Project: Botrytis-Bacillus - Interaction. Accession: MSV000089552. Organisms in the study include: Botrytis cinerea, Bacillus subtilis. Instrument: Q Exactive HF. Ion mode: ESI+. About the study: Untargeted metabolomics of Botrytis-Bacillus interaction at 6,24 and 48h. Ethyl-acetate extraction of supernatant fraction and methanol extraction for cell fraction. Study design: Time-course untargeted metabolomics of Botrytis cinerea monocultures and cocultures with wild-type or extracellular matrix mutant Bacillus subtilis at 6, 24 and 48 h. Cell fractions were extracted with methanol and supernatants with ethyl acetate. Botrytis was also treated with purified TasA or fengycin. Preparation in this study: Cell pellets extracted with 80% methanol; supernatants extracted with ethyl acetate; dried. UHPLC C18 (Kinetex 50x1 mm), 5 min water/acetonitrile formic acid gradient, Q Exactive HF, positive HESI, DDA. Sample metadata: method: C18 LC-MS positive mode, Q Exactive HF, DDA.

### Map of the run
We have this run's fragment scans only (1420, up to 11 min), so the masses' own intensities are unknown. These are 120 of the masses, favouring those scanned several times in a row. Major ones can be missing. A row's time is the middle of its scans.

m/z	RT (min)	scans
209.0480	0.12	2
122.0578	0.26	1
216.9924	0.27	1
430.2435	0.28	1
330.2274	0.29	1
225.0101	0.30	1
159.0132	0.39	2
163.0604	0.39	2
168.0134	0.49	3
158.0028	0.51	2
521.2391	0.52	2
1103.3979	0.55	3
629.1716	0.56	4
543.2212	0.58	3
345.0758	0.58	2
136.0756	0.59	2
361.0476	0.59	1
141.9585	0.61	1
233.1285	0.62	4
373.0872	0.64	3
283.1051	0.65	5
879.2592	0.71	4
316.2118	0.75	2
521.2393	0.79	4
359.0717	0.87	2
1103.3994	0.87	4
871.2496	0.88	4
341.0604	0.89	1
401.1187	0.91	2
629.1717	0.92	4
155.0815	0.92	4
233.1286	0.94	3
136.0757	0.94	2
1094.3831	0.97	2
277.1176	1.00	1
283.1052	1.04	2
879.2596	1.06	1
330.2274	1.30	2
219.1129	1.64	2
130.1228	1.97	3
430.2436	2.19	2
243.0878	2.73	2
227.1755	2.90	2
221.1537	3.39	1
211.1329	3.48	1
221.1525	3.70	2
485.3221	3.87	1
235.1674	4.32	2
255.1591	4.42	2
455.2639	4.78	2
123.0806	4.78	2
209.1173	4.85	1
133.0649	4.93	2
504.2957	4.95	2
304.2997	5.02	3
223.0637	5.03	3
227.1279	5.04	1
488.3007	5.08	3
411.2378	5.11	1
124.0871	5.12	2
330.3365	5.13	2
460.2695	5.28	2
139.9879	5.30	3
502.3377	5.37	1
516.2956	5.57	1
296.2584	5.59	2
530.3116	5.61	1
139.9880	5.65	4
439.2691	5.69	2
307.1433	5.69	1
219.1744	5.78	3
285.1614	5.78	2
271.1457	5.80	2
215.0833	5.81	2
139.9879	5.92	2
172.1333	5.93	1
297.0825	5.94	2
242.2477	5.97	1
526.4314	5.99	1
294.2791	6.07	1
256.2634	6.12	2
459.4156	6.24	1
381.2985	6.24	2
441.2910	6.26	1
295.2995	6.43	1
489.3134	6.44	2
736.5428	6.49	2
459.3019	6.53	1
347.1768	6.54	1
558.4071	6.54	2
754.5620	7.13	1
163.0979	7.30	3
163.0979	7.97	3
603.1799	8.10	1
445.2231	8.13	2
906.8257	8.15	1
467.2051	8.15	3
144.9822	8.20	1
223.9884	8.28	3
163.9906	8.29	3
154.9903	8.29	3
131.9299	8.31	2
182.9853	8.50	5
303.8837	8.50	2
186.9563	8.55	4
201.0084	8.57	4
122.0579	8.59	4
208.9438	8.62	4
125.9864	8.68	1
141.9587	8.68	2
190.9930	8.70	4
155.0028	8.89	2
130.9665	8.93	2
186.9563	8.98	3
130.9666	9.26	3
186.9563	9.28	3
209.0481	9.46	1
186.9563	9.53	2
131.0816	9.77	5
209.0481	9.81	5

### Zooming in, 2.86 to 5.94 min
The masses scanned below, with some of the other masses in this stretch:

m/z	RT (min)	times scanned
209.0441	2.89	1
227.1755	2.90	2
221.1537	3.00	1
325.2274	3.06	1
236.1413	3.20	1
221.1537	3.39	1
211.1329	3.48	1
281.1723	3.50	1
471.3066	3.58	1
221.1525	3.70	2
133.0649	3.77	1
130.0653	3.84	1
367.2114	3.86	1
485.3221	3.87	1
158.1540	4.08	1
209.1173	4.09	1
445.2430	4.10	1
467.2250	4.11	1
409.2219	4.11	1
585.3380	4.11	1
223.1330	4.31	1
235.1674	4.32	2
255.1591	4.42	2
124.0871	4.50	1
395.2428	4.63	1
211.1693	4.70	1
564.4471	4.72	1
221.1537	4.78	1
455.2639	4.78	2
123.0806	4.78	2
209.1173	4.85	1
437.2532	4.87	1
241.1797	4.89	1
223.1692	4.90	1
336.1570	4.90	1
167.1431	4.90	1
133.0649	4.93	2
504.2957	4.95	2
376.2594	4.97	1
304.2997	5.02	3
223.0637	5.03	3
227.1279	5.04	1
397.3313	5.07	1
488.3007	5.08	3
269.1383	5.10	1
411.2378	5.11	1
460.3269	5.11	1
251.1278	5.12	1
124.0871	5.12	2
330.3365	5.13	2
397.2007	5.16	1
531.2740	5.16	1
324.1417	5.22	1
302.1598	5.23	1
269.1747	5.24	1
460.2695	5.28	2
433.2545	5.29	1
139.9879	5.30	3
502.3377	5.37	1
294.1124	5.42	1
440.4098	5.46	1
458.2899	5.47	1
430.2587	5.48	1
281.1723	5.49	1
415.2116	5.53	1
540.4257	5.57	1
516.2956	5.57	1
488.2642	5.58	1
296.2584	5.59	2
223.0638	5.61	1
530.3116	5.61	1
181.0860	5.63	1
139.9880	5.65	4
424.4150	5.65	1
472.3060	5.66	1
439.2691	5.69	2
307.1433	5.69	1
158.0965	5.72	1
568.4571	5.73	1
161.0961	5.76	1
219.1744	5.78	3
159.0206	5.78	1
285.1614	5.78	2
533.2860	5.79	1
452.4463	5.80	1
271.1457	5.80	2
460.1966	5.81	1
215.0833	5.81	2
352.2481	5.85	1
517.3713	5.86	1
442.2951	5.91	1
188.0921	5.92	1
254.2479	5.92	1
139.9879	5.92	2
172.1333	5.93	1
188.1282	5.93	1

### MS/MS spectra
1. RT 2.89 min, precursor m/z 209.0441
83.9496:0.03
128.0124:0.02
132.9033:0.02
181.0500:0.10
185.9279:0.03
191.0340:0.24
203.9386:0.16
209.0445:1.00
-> Composition C10H9O5+; not identified further. This scan alone may not settle the call.
Annotated peaks: 209.0445: C10H9O5+ (precursor) | 191.0340: C10H7O4+ | 181.0500: C9H9O4+

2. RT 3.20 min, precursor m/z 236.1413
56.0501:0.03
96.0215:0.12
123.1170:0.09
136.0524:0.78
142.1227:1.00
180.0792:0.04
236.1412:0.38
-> By mass alone: 142.1227 C8H16NO+, 123.1170 C9H15+. Tentative formulas, best first: C11H23ClNO2+, score 0.08.

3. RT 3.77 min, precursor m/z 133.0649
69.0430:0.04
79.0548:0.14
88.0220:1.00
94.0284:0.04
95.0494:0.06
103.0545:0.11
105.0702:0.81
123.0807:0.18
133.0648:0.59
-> Composition C9H9O+; not identified further.

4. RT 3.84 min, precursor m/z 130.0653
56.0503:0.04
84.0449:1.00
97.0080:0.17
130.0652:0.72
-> Best ion formula, uncertain: C9H8N+. Much of the strong signal is not assigned to this ion.

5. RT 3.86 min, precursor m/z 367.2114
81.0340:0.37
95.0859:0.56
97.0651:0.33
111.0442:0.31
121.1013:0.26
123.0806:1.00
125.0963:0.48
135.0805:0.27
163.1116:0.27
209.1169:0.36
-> Likely formula C20H30O6 ([M+H]+, ion C20H31O6+).
Ranked candidates: Botcinin E, CCCCC(O)C=CC(=O)OC1C(C)OC2(C)C(O)C(C)C(=O)OC2C1C as [M+H-H2O]+ 0.09 | CCCCC(O)C=CC(=O)OC1C(C)OC2(CO)CC(C)C(=O)OC2C1C as [M+H-H2O]+ 0.09 | CCCC=CC=CC(=O)OC1C(C)OC2(C)C(O)C(C)C(=O)OC2C1C as [M+H]+ (in silico) 0.08 | Botcinins D, CCCCC(O)C=CC(=O)OC1C(C)OC2(C)C=C(C)C(=O)OC2C1C as [M+H]+ 0.04 | something else 0.70
Annotated peaks: 209.1169: C12H17O3+ | 163.1116: C11H15O+ | 135.0805: C9H11O+ | 125.0963: C8H13O+ | 123.0806: C8H11O+ | 121.1013: C9H13+ | 111.0442: C6H7O2+ | 97.0651: C6H9O+ | 95.0859: C7H11+ | 81.0340: C5H5O+

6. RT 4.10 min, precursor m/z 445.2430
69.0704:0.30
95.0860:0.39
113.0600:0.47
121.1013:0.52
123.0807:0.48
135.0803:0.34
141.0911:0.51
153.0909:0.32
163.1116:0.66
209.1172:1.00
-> Tentatively 3-O-acetyl-5-methylbotcinolide, CCCCC(O)C=CC(=O)OC1C(C)OC(=O)C(C)C(OC(C)=O)C(C)(O)C(O)C1C or a related isomer (C22H36O9, [M+H]+).
Ranked candidates for C22H36O9 [M+H]+: 3-O-acetyl-5-methylbotcinolide, CCCCC(O)C=CC(=O)OC1C(C)OC(=O)C(C)C(OC(C)=O)C(C)(O)C(O)C1C 0.21 | something else 0.79
Annotated peaks: 209.1172: C12H17O3+ | 163.1116: C11H15O+ | 153.0909: C9H13O2+ | 141.0911: C8H13O2+ | 135.0803: C9H11O+ | 123.0807: C8H11O+ | 121.1013: C9H13+ | 113.0600: C6H9O2+ | 95.0860: C7H11+ | 69.0704: C5H9+

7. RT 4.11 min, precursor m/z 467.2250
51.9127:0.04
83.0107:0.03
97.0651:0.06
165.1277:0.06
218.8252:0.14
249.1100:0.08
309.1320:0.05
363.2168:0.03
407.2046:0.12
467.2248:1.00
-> Appears at about the same time as scan 6, and the two masses fit one molecule, C22H36O9, as [M+H]+ there and [M+Na]+ here. The ion is then C22H36NaO9+.
Ranked candidates for C22H36O9 [M+Na]+: 3-O-acetyl-5-methylbotcinolide, CCCCC(O)C=CC(=O)OC1C(C)OC(=O)C(C)C(OC(C)=O)C(C)(O)C(O)C1C 0.10 | something else 0.90
Annotated peaks: 467.2248: C22H36NaO9+ (precursor) | 407.2046: C20H32NaO7+ | 363.2168: C21H31O5+ | 309.1320: C14H22NaO6+ | 249.1100: C12H18NaO4+ | 165.1277: C11H17O+ | 97.0651: C6H9O+ | 83.0107: C2H4NaO2+

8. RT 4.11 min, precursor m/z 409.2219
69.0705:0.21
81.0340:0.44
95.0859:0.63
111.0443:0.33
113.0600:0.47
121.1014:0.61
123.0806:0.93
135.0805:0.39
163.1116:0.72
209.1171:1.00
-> Comes out with scan 6, and the two masses fit one molecule, C22H36O9, as [M+H]+ there and [M+H-2H2O]+ here. That would make the ion C22H33O7+.
Ranked candidates: CCCC=CC=CC(=O)OC1C(C)OC2(C)C(OC(C)=O)C(C)C(=O)OC2C1C as [M+H]+ (in silico) 0.12 | Botcinin A, CCCCC(O)C=CC(=O)OC1C(C)OC2(C)C(OC(C)=O)C(C)C(=O)OC2C1C as [M+H-H2O]+ 0.07 | something else 0.81
Annotated peaks: 209.1171: C12H17O3+ | 163.1116: C11H15O+ | 135.0805: C9H11O+ | 123.0806: C8H11O+ | 121.1014: C9H13+ | 113.0600: C6H9O2+ | 111.0443: C6H7O2+ | 95.0859: C7H11+ | 81.0340: C5H5O+ | 69.0705: C5H9+

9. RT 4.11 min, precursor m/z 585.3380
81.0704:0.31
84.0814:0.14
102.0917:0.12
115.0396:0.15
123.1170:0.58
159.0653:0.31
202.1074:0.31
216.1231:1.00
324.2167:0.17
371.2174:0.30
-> Best ion formula, uncertain: C29H49N2O10+.
Annotated peaks: 371.2174: C18H31N2O6+ | 324.2167: C18H30NO4+ | 216.1231: C10H18NO4+ | 202.1074: C9H16NO4+ | 159.0653: C7H11O4+ | 123.1170: C9H15+ | 115.0396: C5H7O3+ | 102.0917: C5H12NO+ | 84.0814: C5H10N+ | 81.0704: C6H9+

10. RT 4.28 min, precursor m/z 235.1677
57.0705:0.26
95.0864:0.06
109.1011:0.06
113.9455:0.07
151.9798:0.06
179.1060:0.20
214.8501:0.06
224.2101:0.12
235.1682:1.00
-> Best ion formula, uncertain: C13H24NaO2+. Another ion of the same compound would help confirm this.

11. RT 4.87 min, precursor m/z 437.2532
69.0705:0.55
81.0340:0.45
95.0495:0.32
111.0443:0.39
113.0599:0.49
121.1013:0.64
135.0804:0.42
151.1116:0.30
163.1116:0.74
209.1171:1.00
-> Composition C24H37O7+; not identified further.
Annotated peaks: 209.1171: C12H17O3+ | 163.1116: C11H15O+ | 151.1116: C10H15O+ | 135.0804: C9H11O+ | 121.1013: C9H13+ | 113.0599: C6H9O2+ | 111.0443: C6H7O2+ | 95.0495: C6H7O+ | 81.0340: C5H5O+ | 69.0705: C5H9+

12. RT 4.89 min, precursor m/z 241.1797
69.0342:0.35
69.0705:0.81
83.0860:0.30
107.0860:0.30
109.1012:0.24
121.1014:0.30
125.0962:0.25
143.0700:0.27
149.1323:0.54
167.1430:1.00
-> Composition C14H25O3+; not identified further.
Annotated peaks: 167.1430: C11H19O+ | 149.1323: C11H17+ | 143.0700: C7H11O3+ | 125.0962: C8H13O+ | 121.1014: C9H13+ | 109.1012: C8H13+ | 107.0860: C8H11+ | 83.0860: C6H11+ | 69.0705: C5H9+ | 69.0342: C4H5O+

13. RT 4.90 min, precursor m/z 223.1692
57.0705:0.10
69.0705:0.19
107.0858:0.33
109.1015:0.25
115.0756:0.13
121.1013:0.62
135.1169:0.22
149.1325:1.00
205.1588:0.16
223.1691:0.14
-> Composition C14H23O2+; not identified further.
Annotated peaks: 223.1691: C14H23O2+ (precursor) | 205.1588: C14H21O+ | 149.1325: C11H17+ | 135.1169: C10H15+ | 121.1013: C9H13+ | 115.0756: C6H11O2+ | 109.1015: C8H13+ | 107.0858: C8H11+ | 69.0705: C5H9+ | 57.0705: C4H9+

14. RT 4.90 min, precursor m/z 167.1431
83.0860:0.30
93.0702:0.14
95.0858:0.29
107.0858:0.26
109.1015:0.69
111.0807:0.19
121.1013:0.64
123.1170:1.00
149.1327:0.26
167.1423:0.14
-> Composition C11H19O+; not identified further.
Annotated peaks: 167.1423: C11H19O+ (precursor) | 149.1327: C11H17+ | 123.1170: C9H15+ | 121.1013: C9H13+ | 111.0807: C7H11O+ | 109.1015: C8H13+ | 107.0858: C8H11+ | 95.0858: C7H11+ | 93.0702: C7H9+ | 83.0860: C6H11+

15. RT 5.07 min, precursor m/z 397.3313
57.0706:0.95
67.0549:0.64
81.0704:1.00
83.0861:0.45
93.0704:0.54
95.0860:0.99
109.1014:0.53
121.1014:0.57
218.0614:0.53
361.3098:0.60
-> Composition C24H45O4+; not identified further.
Annotated peaks: 361.3098: C24H41O2+ | 121.1014: C9H13+ | 109.1014: C8H13+ | 95.0860: C7H11+ | 93.0704: C7H9+ | 83.0861: C6H11+ | 81.0704: C6H9+ | 67.0549: C5H7+ | 57.0706: C4H9+

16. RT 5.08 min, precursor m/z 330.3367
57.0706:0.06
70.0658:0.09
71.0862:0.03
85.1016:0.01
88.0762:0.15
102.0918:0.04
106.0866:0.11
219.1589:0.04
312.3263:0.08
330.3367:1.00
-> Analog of Lauryldiethanolamine (CCCCCCCCCCCCN(CCO)CCO); mass difference +56.0626, +C4H8. (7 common, 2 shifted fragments) Formula C20H43NO2, [M+H]+. Reads as C4H8 more (longer chain). The formula is firmer than the structure.
Annotated peaks: 330.3367: C20H44NO2+ (precursor) | 312.3263: C20H42NO+ | 106.0866: C4H12NO2+ | 102.0918: C5H12NO+ | 88.0762: C4H10NO+ | 85.1016: C6H13+ | 71.0862: C5H11+ | 70.0658: C4H8N+ | 57.0706: C4H9+

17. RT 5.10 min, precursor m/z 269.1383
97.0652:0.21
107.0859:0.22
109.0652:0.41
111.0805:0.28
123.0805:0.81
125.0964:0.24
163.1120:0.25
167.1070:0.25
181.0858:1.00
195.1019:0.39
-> Composition C14H21O5+; not identified further.
Annotated peaks: 195.1019: C11H15O3+ | 181.0858: C10H13O3+ | 167.1070: C10H15O2+ | 163.1120: C11H15O+ | 125.0964: C8H13O+ | 123.0805: C8H11O+ | 111.0805: C7H11O+ | 109.0652: C7H9O+ | 107.0859: C8H11+ | 97.0652: C6H9O+

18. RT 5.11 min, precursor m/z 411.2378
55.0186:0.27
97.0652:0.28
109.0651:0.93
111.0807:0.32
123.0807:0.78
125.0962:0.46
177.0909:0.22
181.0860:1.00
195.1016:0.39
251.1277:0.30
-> Likely formula C22H34O7 ([M+H]+, ion C22H35O7+).
Ranked candidates for C22H34O7 [M+H]+: Botcinin K, CCCCCC=CC(=O)OC1C(C)C2OC(=O)C(C)C(O)C2(C)OC1(C)C(C)=O 0.10 | something else 0.90
Annotated peaks: 251.1277: C14H19O4+ | 195.1016: C11H15O3+ | 181.0860: C10H13O3+ | 177.0909: C11H13O2+ | 125.0962: C8H13O+ | 123.0807: C8H11O+ | 111.0807: C7H11O+ | 109.0651: C7H9O+ | 97.0652: C6H9O+ | 55.0186: C3H3O+

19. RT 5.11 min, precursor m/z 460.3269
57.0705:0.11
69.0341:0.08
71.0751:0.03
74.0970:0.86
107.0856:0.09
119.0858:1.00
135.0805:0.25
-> Tentative formulas, best first: C24H46NO7+, score 0.89. Assuming C24H46NO7+: fragment formulas: 135.0805 C9H11O+, 119.0858 C9H11+, 107.0856 C8H11+, 74.0970 C4H12N+, 69.0341 C4H5O+, 57.0705 C4H9+.

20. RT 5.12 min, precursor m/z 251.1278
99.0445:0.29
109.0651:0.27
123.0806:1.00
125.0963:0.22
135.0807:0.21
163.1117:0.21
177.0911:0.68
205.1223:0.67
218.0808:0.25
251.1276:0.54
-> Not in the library, but it fragments like 1,2-Dihydro-alpha-santonin (CC1=C2C3OC(=O)C(C)C3CCC2(C)CCC1=O) offset by +1.9793 = +O -CH2. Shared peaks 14, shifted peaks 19. That gives C14H18O4 ([M+H]+). The link is tentative.
Annotated peaks: 251.1276: C14H19O4+ (precursor) | 205.1223: C13H17O2+ | 177.0911: C11H13O2+ | 163.1117: C11H15O+ | 135.0807: C9H11O+ | 123.0806: C8H11O+ | 109.0651: C7H9O+ | 99.0445: C5H7O2+

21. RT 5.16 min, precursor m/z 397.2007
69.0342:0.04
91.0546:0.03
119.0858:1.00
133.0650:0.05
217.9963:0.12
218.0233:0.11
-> Composition C24H29O5+; not identified further.
Ranked candidates for C24H30O6 [M+H-H2O]+: Dimethyldibenzylidene sorbitol, Cc1ccc(C2OC3COC(c4ccc(C)c(C)c4)OC3C(C(O)CO)O2)cc1C 0.21 | Cc1ccc(C)c(C2OC3COC(c4cc(C)ccc4C)OC3C(C(O)CO)O2)c1 0.07 | something else 0.72
Annotated peaks: 133.0650: C9H9O+ | 119.0858: C9H11+

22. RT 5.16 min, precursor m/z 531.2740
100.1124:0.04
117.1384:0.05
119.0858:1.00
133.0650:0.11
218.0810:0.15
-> By mass alone: 119.0858 C9H11+. Tentative formulas, best first: C25H43N2O8S+, score 0.37.

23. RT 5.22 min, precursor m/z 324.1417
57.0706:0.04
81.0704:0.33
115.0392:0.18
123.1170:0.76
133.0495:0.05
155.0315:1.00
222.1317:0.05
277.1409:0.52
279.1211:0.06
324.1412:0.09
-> Likely formula C14H23NO6 ([M+Na]+, ion C14H23NNaO6+).
Annotated peaks: 324.1412: C14H23NNaO6+ (precursor) | 279.1211: C13H20NaO5+ | 155.0315: C5H8NaO4+ | 133.0495: C5H9O4+ | 123.1170: C9H15+ | 115.0392: C5H7O3+ | 81.0704: C6H9+ | 57.0706: C4H9+

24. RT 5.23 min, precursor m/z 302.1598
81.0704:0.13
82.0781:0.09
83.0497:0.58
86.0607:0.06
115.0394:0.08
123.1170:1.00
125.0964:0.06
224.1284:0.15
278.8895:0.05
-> Appears at about the same time as scan 23, and the two masses fit one molecule, C14H23NO6, as [M+Na]+ there and [M+H]+ here. That would make the ion C14H24NO6+.
Annotated peaks: 224.1284: C12H18NO3+ | 125.0964: C8H13O+ | 123.1170: C9H15+ | 115.0394: C5H7O3+ | 86.0607: C4H8NO+ | 83.0497: C5H7O+ | 81.0704: C6H9+

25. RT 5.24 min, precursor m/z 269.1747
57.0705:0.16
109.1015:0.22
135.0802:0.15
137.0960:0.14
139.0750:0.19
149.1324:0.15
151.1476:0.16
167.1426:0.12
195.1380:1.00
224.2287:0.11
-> Likely formula C15H24O4 ([M+H]+, ion C15H25O4+).
Annotated peaks: 195.1380: C12H19O2+ | 167.1426: C11H19O+ | 151.1476: C11H19+ | 149.1324: C11H17+ | 139.0750: C8H11O2+ | 137.0960: C9H13O+ | 135.0802: C9H11O+ | 109.1015: C8H13+ | 57.0705: C4H9+

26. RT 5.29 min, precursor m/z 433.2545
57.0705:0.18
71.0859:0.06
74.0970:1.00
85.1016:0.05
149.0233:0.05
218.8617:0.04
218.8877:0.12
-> Tentative formulas, best first: C20H37N2O8+, score 0.65. Assuming C20H37N2O8+: assigned product ions: 149.0233 C8H5O3+, 85.1016 C6H13+, 74.0970 C4H12N+, 71.0859 C5H11+, 57.0705 C4H9+.

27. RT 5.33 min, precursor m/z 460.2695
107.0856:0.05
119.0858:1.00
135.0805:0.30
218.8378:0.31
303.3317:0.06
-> Composition C26H38NO6+; not identified further.
Ranked candidates for C26H34O6 [M+NH4]+: CC(C)(CCCOc1ccc(OCCCC(C)(C)C(=O)O)c(-c2ccccc2)c1)C(=O)O 0.12 | something else 0.88
Annotated peaks: 135.0805: C9H11O+ | 119.0858: C9H11+ | 107.0856: C8H11+

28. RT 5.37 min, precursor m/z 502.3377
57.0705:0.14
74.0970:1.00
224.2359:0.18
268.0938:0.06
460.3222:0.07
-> Tentative formulas, best first: C26H48NO8+, score 0.54. Assuming C26H48NO8+: peaks explained: 74.0970 C4H12N+, 57.0705 C4H9+.

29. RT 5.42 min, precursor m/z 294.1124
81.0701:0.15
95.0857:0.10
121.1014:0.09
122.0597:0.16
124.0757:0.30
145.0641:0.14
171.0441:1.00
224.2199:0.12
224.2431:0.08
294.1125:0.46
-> Likely formula C18H15NO3 ([M+H]+, ion C18H16NO3+). Class: Naphthalenes.
Ranked candidates for C18H15NO3 [M+H]+: 3-hydroxy-N-(4-methoxyphenyl)naphthalene-2-carboxamide, COc1ccc(NC(=O)c2cc3ccccc3cc2O)cc1 0.46 | something else 0.54
Annotated peaks: 294.1125: C18H16NO3+ (precursor) | 171.0441: C11H7O2+ | 145.0641: C10H9O+ | 124.0757: C7H10NO+ | 122.0597: C7H8NO+ | 81.0701: C6H9+

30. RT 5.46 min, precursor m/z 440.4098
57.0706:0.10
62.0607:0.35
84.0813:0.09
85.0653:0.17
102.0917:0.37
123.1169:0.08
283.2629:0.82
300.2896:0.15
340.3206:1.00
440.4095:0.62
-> Likely formula C27H53NO3 ([M+H]+, ion C27H54NO3+).
Ranked candidates for C27H53NO3 [M+H]+: CCCCCCCCCCCCCCCC(=O)OCCN1C(C)(C)CC(O)CC1(C)C (in silico) 0.20 | something else 0.80
Annotated peaks: 440.4095: C27H54NO3+ (precursor) | 340.3206: C21H42NO2+ | 300.2896: C18H38NO2+ | 283.2629: C18H35O2+ | 123.1169: C9H15+ | 102.0917: C5H12NO+ | 85.0653: C5H9O+ | 84.0813: C5H10N+ | 62.0607: C2H8NO+ | 57.0706: C4H9+

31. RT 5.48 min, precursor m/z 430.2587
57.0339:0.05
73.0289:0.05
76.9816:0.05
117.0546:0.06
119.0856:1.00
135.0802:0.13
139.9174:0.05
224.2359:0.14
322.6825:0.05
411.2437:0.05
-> Tentative formulas, best first: C25H36NO5+, score 0.75. Assuming C25H36NO5+: assigned ions: 135.0802 C9H11O+, 119.0856 C9H11+, 117.0546 C5H9O3+, 73.0289 C3H5O2+, 57.0339 C3H5O+.

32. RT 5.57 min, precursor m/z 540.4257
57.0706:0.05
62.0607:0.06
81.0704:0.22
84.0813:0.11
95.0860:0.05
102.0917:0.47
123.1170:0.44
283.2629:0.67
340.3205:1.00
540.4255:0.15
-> Likely formula C31H57NO6 ([M+H]+, ion C31H58NO6+).
Ranked candidates for C31H57NO6 [M+H]+: CCCCCCCCCCCCCCCC(=O)OCCN1C(C)(C)CC(OC(=O)CCC(=O)O)CC1(C)C (in silico) 0.23 | something else 0.77
Annotated peaks: 540.4255: C31H58NO6+ (precursor) | 283.2629: C18H35O2+ | 123.1170: C9H15+ | 102.0917: C5H12NO+ | 95.0860: C7H11+ | 84.0813: C5H10N+ | 81.0704: C6H9+ | 62.0607: C2H8NO+ | 57.0706: C4H9+

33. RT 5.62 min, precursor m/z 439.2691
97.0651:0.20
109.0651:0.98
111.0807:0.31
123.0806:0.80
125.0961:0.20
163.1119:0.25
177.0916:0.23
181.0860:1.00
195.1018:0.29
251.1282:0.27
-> Composition C24H39O7+; not identified further.
Annotated peaks: 251.1282: C14H19O4+ | 195.1018: C11H15O3+ | 181.0860: C10H13O3+ | 177.0916: C11H13O2+ | 163.1119: C11H15O+ | 125.0961: C8H13O+ | 123.0806: C8H11O+ | 111.0807: C7H11O+ | 109.0651: C7H9O+ | 97.0651: C6H9O+

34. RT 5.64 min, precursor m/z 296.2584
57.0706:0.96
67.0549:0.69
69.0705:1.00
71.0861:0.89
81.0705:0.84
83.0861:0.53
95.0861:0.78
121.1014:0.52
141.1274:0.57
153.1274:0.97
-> Composition C18H34NO2+; not identified further.
Annotated peaks: 153.1274: C10H17O+ | 141.1274: C9H17O+ | 121.1014: C9H13+ | 95.0861: C7H11+ | 83.0861: C6H11+ | 81.0705: C6H9+ | 71.0861: C5H11+ | 69.0705: C5H9+ | 67.0549: C5H7+ | 57.0706: C4H9+

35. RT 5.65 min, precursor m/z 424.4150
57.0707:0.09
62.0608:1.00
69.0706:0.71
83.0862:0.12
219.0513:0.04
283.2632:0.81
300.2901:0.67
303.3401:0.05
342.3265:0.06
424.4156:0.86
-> Likely formula C27H53NO2 ([M+H]+, ion C27H54NO2+). Class: Fatty Acyls.
Ranked candidates for C27H53NO2 [M+H]+: CCCCCCCCCCCCCCCC(=O)OCCN1C(C)(C)CCCC1(C)C (in silico) 0.19 | something else 0.81
Annotated peaks: 424.4156: C27H54NO2+ (precursor) | 300.2901: C18H38NO2+ | 283.2632: C18H35O2+ | 83.0862: C6H11+ | 69.0706: C5H9+ | 62.0608: C2H8NO+ | 57.0707: C4H9+

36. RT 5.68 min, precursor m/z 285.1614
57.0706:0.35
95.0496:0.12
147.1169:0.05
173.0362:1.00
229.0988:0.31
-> Likely formula C15H25O3P ([M+H]+, ion C15H26O3P+).
Ranked candidates for C15H25O3P [M+H]+: (2,4-ditert-butylphenoxy)-methylphosphinic acid, CC(C)(C)c1ccc(OP(C)(=O)O)c(C(C)(C)C)c1 0.32 | (2,4-ditert-butylphenyl) methyl hydrogen phosphite, COP(O)Oc1ccc(C(C)(C)C)cc1C(C)(C)C 0.18 | something else 0.50
Annotated peaks: 229.0988: C11H18O3P+ | 173.0362: C7H10O3P+ | 147.1169: C11H15+ | 57.0706: C4H9+

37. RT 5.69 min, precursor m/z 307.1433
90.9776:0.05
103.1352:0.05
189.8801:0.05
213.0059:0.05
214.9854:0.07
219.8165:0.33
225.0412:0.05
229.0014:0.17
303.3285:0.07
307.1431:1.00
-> Composition C15H25NaO3P+; not identified further. Another ion of the same compound would help confirm this.

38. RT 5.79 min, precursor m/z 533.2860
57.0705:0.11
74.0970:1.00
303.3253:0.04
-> By mass alone: 74.0970 C4H12N+, 57.0705 C4H9+. Tentative formulas, best first: C28H41N2O8+, score 0.25.

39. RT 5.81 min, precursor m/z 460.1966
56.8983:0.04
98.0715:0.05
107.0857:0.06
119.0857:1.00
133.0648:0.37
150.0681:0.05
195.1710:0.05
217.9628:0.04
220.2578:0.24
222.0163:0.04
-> By mass alone: 119.0857 C9H11+, 107.0857 C8H11+, 98.0715 C4H8N3+.

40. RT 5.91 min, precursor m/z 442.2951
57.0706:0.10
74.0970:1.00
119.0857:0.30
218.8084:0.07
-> Tentative formulas, best first: C27H40NO4+, score 0.81. Top candidate: [M+H]+ of C27H39NO4. Assuming C27H40NO4+: assigned ions: 119.0857 C9H11+, 74.0970 C4H12N+, 57.0706 C4H9+.

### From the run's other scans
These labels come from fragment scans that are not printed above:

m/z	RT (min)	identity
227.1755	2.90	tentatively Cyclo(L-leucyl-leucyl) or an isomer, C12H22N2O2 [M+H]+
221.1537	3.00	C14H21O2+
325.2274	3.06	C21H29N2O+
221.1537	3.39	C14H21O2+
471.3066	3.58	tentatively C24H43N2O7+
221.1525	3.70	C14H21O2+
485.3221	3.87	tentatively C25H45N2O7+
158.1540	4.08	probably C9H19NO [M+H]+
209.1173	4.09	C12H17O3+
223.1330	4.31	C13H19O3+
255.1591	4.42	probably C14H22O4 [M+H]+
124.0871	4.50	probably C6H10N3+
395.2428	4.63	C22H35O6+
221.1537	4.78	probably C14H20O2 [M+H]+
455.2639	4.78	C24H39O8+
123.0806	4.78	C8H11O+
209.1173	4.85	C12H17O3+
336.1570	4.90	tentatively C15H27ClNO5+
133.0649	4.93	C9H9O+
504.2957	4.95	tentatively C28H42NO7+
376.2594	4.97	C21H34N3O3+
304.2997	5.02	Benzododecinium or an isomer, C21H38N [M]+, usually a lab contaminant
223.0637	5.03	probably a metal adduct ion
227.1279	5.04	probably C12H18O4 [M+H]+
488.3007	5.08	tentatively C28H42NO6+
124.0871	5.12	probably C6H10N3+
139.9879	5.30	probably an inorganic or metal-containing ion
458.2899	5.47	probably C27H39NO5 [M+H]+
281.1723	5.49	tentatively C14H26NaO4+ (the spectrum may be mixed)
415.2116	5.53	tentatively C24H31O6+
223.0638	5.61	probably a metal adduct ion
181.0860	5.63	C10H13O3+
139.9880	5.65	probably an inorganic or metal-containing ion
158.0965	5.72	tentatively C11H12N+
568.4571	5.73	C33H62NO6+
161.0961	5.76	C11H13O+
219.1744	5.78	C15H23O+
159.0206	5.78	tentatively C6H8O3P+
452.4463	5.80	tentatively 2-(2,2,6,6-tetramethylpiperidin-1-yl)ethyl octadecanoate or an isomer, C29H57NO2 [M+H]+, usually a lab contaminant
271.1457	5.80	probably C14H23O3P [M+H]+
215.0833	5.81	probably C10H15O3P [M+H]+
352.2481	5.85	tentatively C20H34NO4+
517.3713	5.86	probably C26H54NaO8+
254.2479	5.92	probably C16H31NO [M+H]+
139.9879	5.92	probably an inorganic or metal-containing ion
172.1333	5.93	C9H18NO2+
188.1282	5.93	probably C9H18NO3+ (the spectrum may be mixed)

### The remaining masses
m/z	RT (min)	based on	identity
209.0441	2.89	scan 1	probably C10H9O5+
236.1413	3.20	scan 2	not assigned
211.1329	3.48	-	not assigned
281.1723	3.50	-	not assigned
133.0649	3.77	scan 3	probably C9H9O+
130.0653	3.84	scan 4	tentatively C9H8N+ (the spectrum may be mixed)
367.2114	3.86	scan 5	probably C20H30O6 [M+H]+
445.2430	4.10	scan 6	tentatively 3-O-acetyl-5-methylbotcinolide or an isomer, C22H36O9 [M+H]+
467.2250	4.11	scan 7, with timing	probably [M+Na]+ of the molecule that gives 445.2430 (tentatively 3-O-acetyl-5-methylbotcinolide or an isomer)
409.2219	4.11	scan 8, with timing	probably [M+H-2H2O]+ of the molecule that gives 445.2430 (tentatively 3-O-acetyl-5-methylbotcinolide or an isomer)
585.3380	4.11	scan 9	tentatively C29H49N2O10+
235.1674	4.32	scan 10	tentatively C13H24NaO2+
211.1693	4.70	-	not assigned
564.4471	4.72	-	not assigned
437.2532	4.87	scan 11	C24H37O7+
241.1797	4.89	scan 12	C14H25O3+
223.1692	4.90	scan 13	C14H23O2+
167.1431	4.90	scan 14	C11H19O+
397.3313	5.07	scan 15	C24H45O4+
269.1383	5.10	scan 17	C14H21O5+
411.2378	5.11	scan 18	probably C22H34O7 [M+H]+
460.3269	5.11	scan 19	not assigned
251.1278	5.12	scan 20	probably C14H18O4 [M+H]+
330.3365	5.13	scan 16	probably C20H43NO2 [M+H]+
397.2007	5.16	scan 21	C24H29O5+
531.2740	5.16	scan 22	not assigned
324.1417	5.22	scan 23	probably C14H23NO6 [M+Na]+
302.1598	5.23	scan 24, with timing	probably [M+H]+ of the molecule that gives 324.1417 (C14H23NO6)
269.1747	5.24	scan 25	probably C15H24O4 [M+H]+
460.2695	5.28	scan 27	C26H38NO6+
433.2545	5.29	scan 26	not assigned
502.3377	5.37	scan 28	not assigned
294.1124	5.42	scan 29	probably C18H15NO3 [M+H]+
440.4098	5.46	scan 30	probably C27H53NO3 [M+H]+
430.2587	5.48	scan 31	not assigned
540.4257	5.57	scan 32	probably C31H57NO6 [M+H]+
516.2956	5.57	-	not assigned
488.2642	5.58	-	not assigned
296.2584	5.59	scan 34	C18H34NO2+
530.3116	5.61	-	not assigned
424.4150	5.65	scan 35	probably C27H53NO2 [M+H]+
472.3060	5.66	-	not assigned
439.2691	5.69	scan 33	C24H39O7+
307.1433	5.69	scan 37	probably C15H25NaO3P+
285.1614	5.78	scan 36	probably C15H25O3P [M+H]+
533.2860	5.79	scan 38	not assigned
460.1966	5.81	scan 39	not assigned
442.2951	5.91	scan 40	not assigned
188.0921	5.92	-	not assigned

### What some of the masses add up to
- At 4.10 min, 3 masses probably come from one molecule, tentatively 3-O-acetyl-5-methylbotcinolide or an isomer (C22H36O9): 445.2430 [M+H]+, 467.2250 [M+Na]+ and 409.2219 [M+H-2H2O]+.
- At 5.22 min, 2 masses probably come from one molecule, C14H23NO6: 324.1417 [M+Na]+ and 302.1598 [M+H]+.